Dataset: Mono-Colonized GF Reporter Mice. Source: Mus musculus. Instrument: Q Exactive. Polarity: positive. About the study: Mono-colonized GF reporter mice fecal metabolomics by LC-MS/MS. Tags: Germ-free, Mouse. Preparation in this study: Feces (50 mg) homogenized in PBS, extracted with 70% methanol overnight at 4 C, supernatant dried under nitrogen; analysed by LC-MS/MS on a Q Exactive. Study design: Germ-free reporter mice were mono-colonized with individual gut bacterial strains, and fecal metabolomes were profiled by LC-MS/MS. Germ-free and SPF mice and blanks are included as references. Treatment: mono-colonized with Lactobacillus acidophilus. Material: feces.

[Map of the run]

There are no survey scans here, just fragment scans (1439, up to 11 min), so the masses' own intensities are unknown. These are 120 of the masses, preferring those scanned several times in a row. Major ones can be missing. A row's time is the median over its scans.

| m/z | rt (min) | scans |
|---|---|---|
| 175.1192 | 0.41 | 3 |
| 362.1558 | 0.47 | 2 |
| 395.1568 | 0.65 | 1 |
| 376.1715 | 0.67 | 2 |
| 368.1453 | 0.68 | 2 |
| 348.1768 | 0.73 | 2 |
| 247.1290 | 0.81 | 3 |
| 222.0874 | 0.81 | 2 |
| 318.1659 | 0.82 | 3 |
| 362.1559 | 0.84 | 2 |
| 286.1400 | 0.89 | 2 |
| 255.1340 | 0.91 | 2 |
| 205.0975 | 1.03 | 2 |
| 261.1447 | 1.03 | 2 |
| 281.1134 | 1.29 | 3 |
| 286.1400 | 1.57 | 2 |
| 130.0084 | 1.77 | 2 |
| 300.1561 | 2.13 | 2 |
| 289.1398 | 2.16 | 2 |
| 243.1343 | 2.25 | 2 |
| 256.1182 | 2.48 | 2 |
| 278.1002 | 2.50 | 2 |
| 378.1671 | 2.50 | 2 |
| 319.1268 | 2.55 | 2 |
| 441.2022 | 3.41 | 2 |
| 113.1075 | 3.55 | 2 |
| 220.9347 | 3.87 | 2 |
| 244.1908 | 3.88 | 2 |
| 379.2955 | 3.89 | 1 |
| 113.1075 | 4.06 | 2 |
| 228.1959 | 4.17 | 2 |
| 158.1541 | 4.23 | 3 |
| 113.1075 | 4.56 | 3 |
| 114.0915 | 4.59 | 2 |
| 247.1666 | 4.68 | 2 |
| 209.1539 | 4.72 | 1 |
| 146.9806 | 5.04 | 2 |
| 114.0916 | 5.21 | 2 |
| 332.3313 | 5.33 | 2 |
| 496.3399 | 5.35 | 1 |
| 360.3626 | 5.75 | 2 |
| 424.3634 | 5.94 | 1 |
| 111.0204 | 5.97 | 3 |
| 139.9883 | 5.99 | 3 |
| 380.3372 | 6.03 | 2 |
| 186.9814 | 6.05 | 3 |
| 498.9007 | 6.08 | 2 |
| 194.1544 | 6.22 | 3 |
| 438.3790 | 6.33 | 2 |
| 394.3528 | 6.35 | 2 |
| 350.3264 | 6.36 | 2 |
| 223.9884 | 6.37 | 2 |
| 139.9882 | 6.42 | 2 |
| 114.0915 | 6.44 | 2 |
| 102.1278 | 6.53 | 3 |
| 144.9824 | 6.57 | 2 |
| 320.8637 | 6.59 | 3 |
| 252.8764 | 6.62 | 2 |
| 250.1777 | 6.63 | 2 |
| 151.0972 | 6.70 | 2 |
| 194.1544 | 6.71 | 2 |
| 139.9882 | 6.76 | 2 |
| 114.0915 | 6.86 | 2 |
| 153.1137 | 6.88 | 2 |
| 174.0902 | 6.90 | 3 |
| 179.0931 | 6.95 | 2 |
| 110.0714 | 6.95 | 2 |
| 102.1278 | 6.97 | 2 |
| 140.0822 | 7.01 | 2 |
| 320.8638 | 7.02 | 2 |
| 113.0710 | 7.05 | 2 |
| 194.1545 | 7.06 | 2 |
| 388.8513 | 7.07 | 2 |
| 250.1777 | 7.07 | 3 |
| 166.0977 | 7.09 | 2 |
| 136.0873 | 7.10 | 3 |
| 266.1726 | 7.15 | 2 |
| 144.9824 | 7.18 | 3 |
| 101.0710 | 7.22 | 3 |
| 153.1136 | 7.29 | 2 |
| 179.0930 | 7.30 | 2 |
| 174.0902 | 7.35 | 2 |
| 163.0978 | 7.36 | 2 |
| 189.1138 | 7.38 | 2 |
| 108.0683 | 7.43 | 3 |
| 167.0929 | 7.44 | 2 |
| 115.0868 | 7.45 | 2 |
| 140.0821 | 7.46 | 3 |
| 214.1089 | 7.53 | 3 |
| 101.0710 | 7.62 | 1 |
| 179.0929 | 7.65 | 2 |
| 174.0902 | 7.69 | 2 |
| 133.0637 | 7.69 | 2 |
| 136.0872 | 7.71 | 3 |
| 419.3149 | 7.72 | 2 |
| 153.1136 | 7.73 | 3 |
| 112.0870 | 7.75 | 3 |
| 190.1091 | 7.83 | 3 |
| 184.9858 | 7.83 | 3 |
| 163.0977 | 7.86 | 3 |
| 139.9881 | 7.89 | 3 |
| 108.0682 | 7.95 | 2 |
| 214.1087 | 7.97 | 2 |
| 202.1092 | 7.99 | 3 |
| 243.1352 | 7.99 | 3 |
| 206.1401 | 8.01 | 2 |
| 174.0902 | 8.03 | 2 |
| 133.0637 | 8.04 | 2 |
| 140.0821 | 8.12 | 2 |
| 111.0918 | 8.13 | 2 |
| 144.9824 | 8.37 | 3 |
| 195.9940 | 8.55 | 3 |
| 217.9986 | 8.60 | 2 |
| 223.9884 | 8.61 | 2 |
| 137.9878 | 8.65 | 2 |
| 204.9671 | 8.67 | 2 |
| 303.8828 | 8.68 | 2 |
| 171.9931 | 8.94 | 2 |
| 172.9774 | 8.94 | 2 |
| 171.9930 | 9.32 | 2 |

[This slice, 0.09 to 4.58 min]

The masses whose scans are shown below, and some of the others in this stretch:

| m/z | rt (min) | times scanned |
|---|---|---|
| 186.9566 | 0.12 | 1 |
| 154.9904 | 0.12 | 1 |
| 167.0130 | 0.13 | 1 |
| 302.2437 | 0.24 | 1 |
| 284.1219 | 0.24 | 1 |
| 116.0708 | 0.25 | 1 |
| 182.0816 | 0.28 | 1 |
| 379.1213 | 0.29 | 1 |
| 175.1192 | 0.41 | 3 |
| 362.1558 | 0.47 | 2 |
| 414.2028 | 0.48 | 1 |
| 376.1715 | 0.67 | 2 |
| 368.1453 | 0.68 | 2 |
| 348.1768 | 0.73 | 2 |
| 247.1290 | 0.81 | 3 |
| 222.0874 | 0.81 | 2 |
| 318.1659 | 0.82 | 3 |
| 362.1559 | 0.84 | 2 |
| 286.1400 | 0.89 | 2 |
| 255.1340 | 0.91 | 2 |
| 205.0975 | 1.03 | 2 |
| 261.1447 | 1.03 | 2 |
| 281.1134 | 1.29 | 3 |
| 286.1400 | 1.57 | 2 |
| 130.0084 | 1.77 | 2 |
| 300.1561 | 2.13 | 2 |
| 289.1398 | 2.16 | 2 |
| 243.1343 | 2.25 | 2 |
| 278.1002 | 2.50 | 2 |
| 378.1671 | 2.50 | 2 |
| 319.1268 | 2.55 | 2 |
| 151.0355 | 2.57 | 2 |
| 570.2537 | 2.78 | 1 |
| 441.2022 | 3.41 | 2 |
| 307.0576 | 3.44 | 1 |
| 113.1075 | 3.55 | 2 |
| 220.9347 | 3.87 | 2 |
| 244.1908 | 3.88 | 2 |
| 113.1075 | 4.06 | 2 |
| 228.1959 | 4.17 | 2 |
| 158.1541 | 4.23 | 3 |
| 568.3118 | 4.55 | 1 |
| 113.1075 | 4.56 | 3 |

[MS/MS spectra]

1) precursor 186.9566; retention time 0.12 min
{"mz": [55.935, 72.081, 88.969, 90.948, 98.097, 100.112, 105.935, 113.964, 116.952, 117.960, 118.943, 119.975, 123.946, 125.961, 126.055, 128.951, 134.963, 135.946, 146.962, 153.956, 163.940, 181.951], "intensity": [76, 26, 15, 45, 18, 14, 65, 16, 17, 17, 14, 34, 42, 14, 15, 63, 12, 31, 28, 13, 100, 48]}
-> Reads as inorganic or metal-containing ion. Confidence 0.80.

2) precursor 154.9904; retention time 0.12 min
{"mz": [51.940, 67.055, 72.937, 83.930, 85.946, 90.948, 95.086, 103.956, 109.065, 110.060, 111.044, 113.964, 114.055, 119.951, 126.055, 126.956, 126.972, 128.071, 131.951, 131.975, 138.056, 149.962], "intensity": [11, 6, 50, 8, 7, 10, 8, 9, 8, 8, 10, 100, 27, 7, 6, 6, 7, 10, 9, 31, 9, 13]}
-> Reads as iron adduct ion (FeC4H7N2O+). Confidence 0.97.

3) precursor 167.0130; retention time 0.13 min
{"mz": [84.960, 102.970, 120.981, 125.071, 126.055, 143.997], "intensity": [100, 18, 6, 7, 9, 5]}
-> Reads as inorganic or metal-containing ion. Confidence 0.80.

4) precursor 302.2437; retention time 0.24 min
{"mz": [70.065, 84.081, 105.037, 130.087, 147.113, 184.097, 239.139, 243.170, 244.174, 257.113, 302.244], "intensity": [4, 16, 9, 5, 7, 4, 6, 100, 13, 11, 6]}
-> Ion formula probably C15H32N3O3+. Confidence 0.77.
Peaks: 70.065: C4H8N+ | 84.081: C5H10N+ | 130.087: C6H12NO2+ | 147.113: C6H15N2O2+ | 243.170: C12H23N2O3+ (C3H9N lost) | 302.244: precursor

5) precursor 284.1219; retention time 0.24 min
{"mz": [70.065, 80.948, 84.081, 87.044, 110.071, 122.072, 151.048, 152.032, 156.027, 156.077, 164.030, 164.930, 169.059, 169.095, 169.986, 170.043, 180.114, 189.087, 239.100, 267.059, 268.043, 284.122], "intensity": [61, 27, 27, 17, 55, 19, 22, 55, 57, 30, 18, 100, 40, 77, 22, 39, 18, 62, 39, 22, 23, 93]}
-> C10H19N3NaO5+; most likely C10H19N3O5 as [M+Na]+. No structure assigned. Another ion of the same compound would help confirm this. Confidence 0.92.
Peaks: 70.065: C4H8N+ | 84.081: C5H10N+ | 87.044: C4H7O2+ | 110.071: C5H8N3+ | 122.072: C6H8N3+ | 151.048: C5H8N2NaO2+ | 152.032: C5H7NNaO3+ | 156.027: C4H7NNaO4+ | 156.077: C6H10N3O2+ | 164.030: C3H6N3O5+ | 169.059: C5H10N2NaO3+ | 169.095: C6H14N2NaO2+ | 170.043: C5H9NNaO4+ | 180.114: C9H14N3O+ | 189.087: C7H13N2O4+ (C3H6NNaO lost) | 239.100: C9H16N2NaO4+ (CH3NO lost) | 284.122: precursor

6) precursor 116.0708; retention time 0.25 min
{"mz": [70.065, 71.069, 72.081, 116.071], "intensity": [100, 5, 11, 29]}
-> Tentatively Proline, O=C(O)C1CCCN1 or a related isomer (C5H9NO2, [M+H]+). Confidence 0.52. Class: Carboxylic acids and derivatives.
Peaks: 70.065: C4H8N+ (CH2O2 lost) | 72.081: C4H10N+ (CO2 lost) | 116.071: precursor
Possible structures for C5H9NO2 [M+H]+ (probability): Proline, O=C(O)C1CCCN1 (44%) | none of these (56%)

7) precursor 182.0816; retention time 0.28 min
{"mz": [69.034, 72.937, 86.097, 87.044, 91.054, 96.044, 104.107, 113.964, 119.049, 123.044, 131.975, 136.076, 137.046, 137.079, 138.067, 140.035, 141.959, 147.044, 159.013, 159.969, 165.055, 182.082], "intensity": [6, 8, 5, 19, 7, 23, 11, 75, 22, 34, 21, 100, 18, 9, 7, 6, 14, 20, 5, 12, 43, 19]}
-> Tentatively Tyrosine, NC(Cc1ccc(O)cc1)C(=O)O (C9H11NO3, [M+H]+). Confidence 0.67.
Peaks: 69.034: C4H5O+ | 87.044: C4H7O2+ (C5H5NO lost) | 91.054: C7H7+ (C2H5NO3 lost) | 96.044: C5H6NO+ (C4H6O2 lost) | 119.049: C8H7O+ (CH5NO2 lost) | 123.044: C7H7O2+ (C2H5NO lost) | 136.076: C8H10NO+ (CH2O2 lost) | 140.035: C6H6NO3+ (C3H6 lost) | 147.044: C9H7O2+ (H2O + NH3 lost) | 165.055: C9H9O3+ (NH3 lost) | 182.082: precursor
Possible structures for C9H11NO3 [M+H]+ (probability): Tyrosine, NC(Cc1ccc(O)cc1)C(=O)O (67%) | none of these (33%)

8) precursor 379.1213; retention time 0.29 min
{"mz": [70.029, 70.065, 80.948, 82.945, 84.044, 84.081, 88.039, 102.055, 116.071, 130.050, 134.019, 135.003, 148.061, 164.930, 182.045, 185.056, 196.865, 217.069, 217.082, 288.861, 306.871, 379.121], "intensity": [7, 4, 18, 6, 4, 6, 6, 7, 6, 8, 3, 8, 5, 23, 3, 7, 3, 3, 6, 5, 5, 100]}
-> Neutral losses: C6H10O5 to 217.069. Fragments with one fitting formula: 130.050 C5H8NO3+, 116.071 C5H10NO2+, 102.055 C4H8NO2+, 88.039 C3H6NO2+, 84.081 C5H10N+, 84.044 C4H6NO+, 70.065 C4H8N+, 70.029 C3H4NO+.

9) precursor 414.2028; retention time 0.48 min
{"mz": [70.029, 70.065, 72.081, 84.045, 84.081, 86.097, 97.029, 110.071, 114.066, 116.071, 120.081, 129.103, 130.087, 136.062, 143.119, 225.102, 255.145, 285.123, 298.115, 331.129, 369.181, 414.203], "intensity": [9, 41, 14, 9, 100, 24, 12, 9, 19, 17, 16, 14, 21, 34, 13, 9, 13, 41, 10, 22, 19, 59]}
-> Neutral losses: CH3NO to 369.181. Fragments with one fitting formula: 143.119 C7H15N2O+, 136.062 C5H6N5+, 130.087 C6H12NO2+, 129.103 C6H13N2O+, 120.081 C8H10N+, 116.071 C5H10NO2+, 114.066 C4H8N3O+, 110.071 C5H8N3+, 97.029 C5H5O2+, 86.097 C5H12N+, 84.081 C5H10N+, 84.045 C4H6NO+, 72.081 C4H10N+, 70.065 C4H8N+, 70.029 C3H4NO+.

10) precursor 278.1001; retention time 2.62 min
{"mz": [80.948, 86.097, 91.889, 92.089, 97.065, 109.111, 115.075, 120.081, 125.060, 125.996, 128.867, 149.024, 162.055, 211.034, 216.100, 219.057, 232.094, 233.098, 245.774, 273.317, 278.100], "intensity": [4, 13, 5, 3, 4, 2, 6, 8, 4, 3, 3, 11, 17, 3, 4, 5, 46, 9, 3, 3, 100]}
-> Ion formula probably C12H17NNaO5+. Confidence 0.58.
Peaks: 86.097: C5H12N+ | 97.065: C6H9O+ | 115.075: C6H11O2+ | 120.081: C8H10N+ | 125.060: C7H9O2+ | 149.024: C8H5O3+ | 162.055: C9H8NO2+ | 216.100: C11H15NNaO2+ (CH2O3 lost) | 232.094: C11H15NNaO3+ (CH2O2 lost) | 278.100: precursor

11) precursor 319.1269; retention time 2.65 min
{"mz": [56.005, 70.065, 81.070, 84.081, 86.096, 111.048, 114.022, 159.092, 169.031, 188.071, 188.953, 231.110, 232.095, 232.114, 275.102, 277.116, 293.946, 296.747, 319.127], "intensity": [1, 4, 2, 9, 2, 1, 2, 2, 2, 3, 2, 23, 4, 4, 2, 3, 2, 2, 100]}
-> C14H20N2NaO5+; most likely C14H20N2O5 as [M+Na]+. No structure assigned. Confidence 0.89. Class: Carboxylic acids and derivatives.
Peaks: 70.065: C4H8N+ | 81.070: C6H9+ | 84.081: C5H10N+ | 86.096: C5H12N+ | 159.092: C10H11N2+ | 188.071: C11H10NO2+ | 231.110: C11H16N2NaO2+ (C3H4O3 lost) | 232.095: C11H15NNaO3+ (C3H5NO2 lost) | 275.102: C12H16N2NaO4+ (C2H4O lost) | 277.116: C12H18N2NaO4+ (C2H2O lost) | 319.127: precursor

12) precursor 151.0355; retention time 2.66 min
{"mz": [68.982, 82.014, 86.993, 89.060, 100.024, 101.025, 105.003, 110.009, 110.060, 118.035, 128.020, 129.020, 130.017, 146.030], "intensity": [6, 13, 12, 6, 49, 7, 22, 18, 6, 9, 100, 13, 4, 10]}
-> Reads as magnesium adduct ion (MgC5H7N2O2+). Confidence 0.79.

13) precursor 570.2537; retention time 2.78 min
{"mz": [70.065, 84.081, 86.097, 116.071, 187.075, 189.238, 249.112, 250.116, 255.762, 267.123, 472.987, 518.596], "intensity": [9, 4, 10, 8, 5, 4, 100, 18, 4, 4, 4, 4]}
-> Ion formula probably C27H40NO12+. Confidence 0.51.
Peaks: 187.075: C12H11O2+ | 249.112: C14H17O4+ | 267.123: C14H19O5+
Possible structures for C27H36O12 [M+NH4]+ (probability): Lyoniside, COc1cc(C2c3c(cc(OC)c(O)c3OC)CC(CO)C2COC2OCC(O)C(O)C2O)cc(OC)c1O (25%) | COc1cc(C2c3c(cc(OC)c(OC4OCC(O)C(O)C4O)c3OC)CC(CO)C2CO)cc(OC)c1O (4%) | none of these (71%)

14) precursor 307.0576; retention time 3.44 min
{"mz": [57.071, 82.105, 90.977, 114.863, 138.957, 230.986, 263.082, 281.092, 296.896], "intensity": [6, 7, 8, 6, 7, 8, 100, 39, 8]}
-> Ion formula probably C16H12NaO5+. Another ion of the same compound would help confirm this. Some main peaks are unassigned, so the spectrum may be mixed.

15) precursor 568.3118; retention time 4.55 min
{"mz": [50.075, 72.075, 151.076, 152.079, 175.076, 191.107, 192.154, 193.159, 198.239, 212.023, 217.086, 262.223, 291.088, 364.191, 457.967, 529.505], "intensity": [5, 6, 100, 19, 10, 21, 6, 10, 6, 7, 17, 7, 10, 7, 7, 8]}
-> C29H46NO10+; most likely C29H42O10 as [M+NH4]+. No structure assigned. Confidence 0.75.
Peaks: 151.076: C9H11O2+ | 175.076: C11H11O2+ | 191.107: C12H15O2+ | 193.159: C13H21O+ | 217.086: C13H13O3+ | 291.088: C18H13NO3+•

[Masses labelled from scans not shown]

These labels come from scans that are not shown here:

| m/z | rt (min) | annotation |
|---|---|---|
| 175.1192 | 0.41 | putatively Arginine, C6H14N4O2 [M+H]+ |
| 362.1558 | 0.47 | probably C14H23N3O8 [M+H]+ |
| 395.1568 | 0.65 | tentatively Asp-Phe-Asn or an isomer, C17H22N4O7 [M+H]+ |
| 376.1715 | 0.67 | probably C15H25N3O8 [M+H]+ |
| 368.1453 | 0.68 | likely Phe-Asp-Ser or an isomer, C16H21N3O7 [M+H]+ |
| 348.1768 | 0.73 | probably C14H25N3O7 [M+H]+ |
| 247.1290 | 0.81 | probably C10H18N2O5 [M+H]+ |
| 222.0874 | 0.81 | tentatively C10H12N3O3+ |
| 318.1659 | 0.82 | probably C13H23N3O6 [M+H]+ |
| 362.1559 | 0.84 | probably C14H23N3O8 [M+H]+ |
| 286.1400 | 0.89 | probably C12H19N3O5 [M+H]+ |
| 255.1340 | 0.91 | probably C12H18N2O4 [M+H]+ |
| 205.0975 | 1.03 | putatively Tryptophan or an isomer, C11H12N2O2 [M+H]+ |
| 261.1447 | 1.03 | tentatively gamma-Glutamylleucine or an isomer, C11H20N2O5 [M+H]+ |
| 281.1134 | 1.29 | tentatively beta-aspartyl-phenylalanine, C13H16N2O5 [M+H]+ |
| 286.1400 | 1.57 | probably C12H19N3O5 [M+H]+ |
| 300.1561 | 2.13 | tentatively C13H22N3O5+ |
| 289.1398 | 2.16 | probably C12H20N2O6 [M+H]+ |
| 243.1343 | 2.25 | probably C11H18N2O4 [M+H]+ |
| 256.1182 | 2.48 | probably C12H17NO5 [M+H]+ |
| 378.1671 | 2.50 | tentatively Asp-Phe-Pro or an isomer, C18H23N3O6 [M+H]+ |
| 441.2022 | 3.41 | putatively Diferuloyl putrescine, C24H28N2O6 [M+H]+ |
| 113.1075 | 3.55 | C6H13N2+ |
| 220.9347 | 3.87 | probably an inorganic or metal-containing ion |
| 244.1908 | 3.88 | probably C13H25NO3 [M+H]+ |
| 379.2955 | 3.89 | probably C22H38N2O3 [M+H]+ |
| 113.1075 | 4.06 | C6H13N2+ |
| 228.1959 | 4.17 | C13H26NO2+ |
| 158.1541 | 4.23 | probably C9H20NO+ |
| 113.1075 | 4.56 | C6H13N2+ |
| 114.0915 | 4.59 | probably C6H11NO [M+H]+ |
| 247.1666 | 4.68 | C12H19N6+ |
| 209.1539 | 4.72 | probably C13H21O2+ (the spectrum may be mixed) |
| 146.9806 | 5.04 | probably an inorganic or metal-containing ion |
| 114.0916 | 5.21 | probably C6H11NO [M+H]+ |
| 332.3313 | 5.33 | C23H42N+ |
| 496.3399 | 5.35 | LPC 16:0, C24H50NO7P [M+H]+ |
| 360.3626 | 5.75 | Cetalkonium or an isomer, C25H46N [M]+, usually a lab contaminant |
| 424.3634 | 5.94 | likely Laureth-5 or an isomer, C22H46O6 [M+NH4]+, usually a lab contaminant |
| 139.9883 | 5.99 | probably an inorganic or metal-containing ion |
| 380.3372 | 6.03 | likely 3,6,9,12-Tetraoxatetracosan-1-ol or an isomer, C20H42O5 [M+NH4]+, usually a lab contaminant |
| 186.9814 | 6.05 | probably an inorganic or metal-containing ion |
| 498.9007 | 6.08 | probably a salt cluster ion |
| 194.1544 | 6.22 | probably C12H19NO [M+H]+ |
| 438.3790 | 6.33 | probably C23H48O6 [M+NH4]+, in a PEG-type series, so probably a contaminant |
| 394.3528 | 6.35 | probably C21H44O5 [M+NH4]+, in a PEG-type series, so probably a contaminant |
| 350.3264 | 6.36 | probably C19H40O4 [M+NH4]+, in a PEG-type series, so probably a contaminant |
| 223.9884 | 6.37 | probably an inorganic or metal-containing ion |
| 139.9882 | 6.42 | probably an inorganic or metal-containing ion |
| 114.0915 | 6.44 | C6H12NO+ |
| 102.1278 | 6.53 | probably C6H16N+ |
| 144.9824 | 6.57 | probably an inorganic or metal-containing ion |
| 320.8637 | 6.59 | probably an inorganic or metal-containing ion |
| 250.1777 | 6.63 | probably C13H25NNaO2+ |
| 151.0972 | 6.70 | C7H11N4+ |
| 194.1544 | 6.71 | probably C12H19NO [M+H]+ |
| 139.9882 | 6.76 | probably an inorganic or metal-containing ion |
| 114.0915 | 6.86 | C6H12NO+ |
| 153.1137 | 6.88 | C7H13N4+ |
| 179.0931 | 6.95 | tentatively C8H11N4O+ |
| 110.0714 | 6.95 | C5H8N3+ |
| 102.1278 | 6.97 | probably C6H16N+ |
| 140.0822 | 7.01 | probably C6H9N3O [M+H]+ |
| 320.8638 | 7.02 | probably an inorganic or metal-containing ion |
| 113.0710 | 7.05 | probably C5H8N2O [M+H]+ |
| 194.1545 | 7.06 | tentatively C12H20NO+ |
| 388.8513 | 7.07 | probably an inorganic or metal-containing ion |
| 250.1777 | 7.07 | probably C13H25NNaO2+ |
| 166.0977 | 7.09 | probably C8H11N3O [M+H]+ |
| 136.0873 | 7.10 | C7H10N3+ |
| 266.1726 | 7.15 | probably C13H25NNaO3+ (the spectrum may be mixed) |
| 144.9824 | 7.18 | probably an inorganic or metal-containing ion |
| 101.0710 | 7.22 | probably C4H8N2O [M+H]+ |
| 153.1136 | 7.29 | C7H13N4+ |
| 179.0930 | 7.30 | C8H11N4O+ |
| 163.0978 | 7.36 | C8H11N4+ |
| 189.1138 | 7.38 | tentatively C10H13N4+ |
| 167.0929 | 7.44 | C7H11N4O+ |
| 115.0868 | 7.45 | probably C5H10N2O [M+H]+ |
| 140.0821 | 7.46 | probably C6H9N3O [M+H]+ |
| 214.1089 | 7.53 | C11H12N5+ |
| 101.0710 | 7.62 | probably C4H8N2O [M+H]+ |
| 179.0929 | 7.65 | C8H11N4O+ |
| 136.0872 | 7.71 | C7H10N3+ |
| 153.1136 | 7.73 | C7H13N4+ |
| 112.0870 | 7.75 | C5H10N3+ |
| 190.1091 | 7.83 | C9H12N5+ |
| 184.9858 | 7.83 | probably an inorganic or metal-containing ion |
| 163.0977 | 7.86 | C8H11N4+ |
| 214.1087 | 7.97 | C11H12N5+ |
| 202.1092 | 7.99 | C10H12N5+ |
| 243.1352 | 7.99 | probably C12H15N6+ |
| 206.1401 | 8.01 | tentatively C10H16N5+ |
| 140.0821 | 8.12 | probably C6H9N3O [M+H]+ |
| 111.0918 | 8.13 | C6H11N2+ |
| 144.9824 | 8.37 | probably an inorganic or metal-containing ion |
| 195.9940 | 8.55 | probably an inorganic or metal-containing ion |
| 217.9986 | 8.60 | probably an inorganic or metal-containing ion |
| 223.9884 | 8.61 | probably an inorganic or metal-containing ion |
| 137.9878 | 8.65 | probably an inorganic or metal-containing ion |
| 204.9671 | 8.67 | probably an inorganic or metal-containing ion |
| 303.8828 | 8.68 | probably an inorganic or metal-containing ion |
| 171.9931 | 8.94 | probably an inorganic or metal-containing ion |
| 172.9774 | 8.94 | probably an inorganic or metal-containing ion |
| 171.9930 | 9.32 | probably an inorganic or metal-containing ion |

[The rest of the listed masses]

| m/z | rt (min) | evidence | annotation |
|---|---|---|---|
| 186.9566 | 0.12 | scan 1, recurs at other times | probably an inorganic or metal-containing ion (perhaps background, or a peak's tail) |
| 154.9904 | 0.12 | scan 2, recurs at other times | probably an iron adduct ion (perhaps background, or a peak's tail) |
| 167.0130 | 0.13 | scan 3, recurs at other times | probably an inorganic or metal-containing ion (perhaps background, or a peak's tail) |
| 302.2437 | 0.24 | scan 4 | tentatively C15H32N3O3+ |
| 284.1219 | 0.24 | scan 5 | probably C10H19N3O5 [M+Na]+ |
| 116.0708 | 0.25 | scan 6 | tentatively Proline or an isomer, C5H9NO2 [M+H]+ |
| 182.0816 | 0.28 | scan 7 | tentatively Tyrosine, C9H11NO3 [M+H]+ |
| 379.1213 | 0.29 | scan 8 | unknown |
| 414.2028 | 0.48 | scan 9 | unknown |
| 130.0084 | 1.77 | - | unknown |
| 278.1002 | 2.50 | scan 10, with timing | probably [M+Na]+ of the molecule that gives 256.1182 (C12H17NO5) |
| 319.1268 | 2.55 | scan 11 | probably C14H20N2O5 [M+Na]+ |
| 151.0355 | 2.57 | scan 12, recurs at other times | probably a magnesium adduct ion (perhaps background, or a peak's tail) |
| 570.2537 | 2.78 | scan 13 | tentatively C27H40NO12+ |
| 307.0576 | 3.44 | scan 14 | tentatively C16H12NaO5+ (the spectrum may be mixed) |
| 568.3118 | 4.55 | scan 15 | probably C29H42O10 [M+NH4]+ |
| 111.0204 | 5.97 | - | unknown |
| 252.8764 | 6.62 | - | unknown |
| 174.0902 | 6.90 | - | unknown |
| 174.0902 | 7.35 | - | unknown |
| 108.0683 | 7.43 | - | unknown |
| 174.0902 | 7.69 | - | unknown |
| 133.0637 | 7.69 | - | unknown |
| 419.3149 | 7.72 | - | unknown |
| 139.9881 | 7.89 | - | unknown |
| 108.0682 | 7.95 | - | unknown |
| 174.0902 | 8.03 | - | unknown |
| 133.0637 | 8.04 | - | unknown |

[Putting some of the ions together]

- At 2.48 min, 2 masses probably come from one molecule, C12H17NO5: 256.1182 [M+H]+ and 278.1002 [M+Na]+.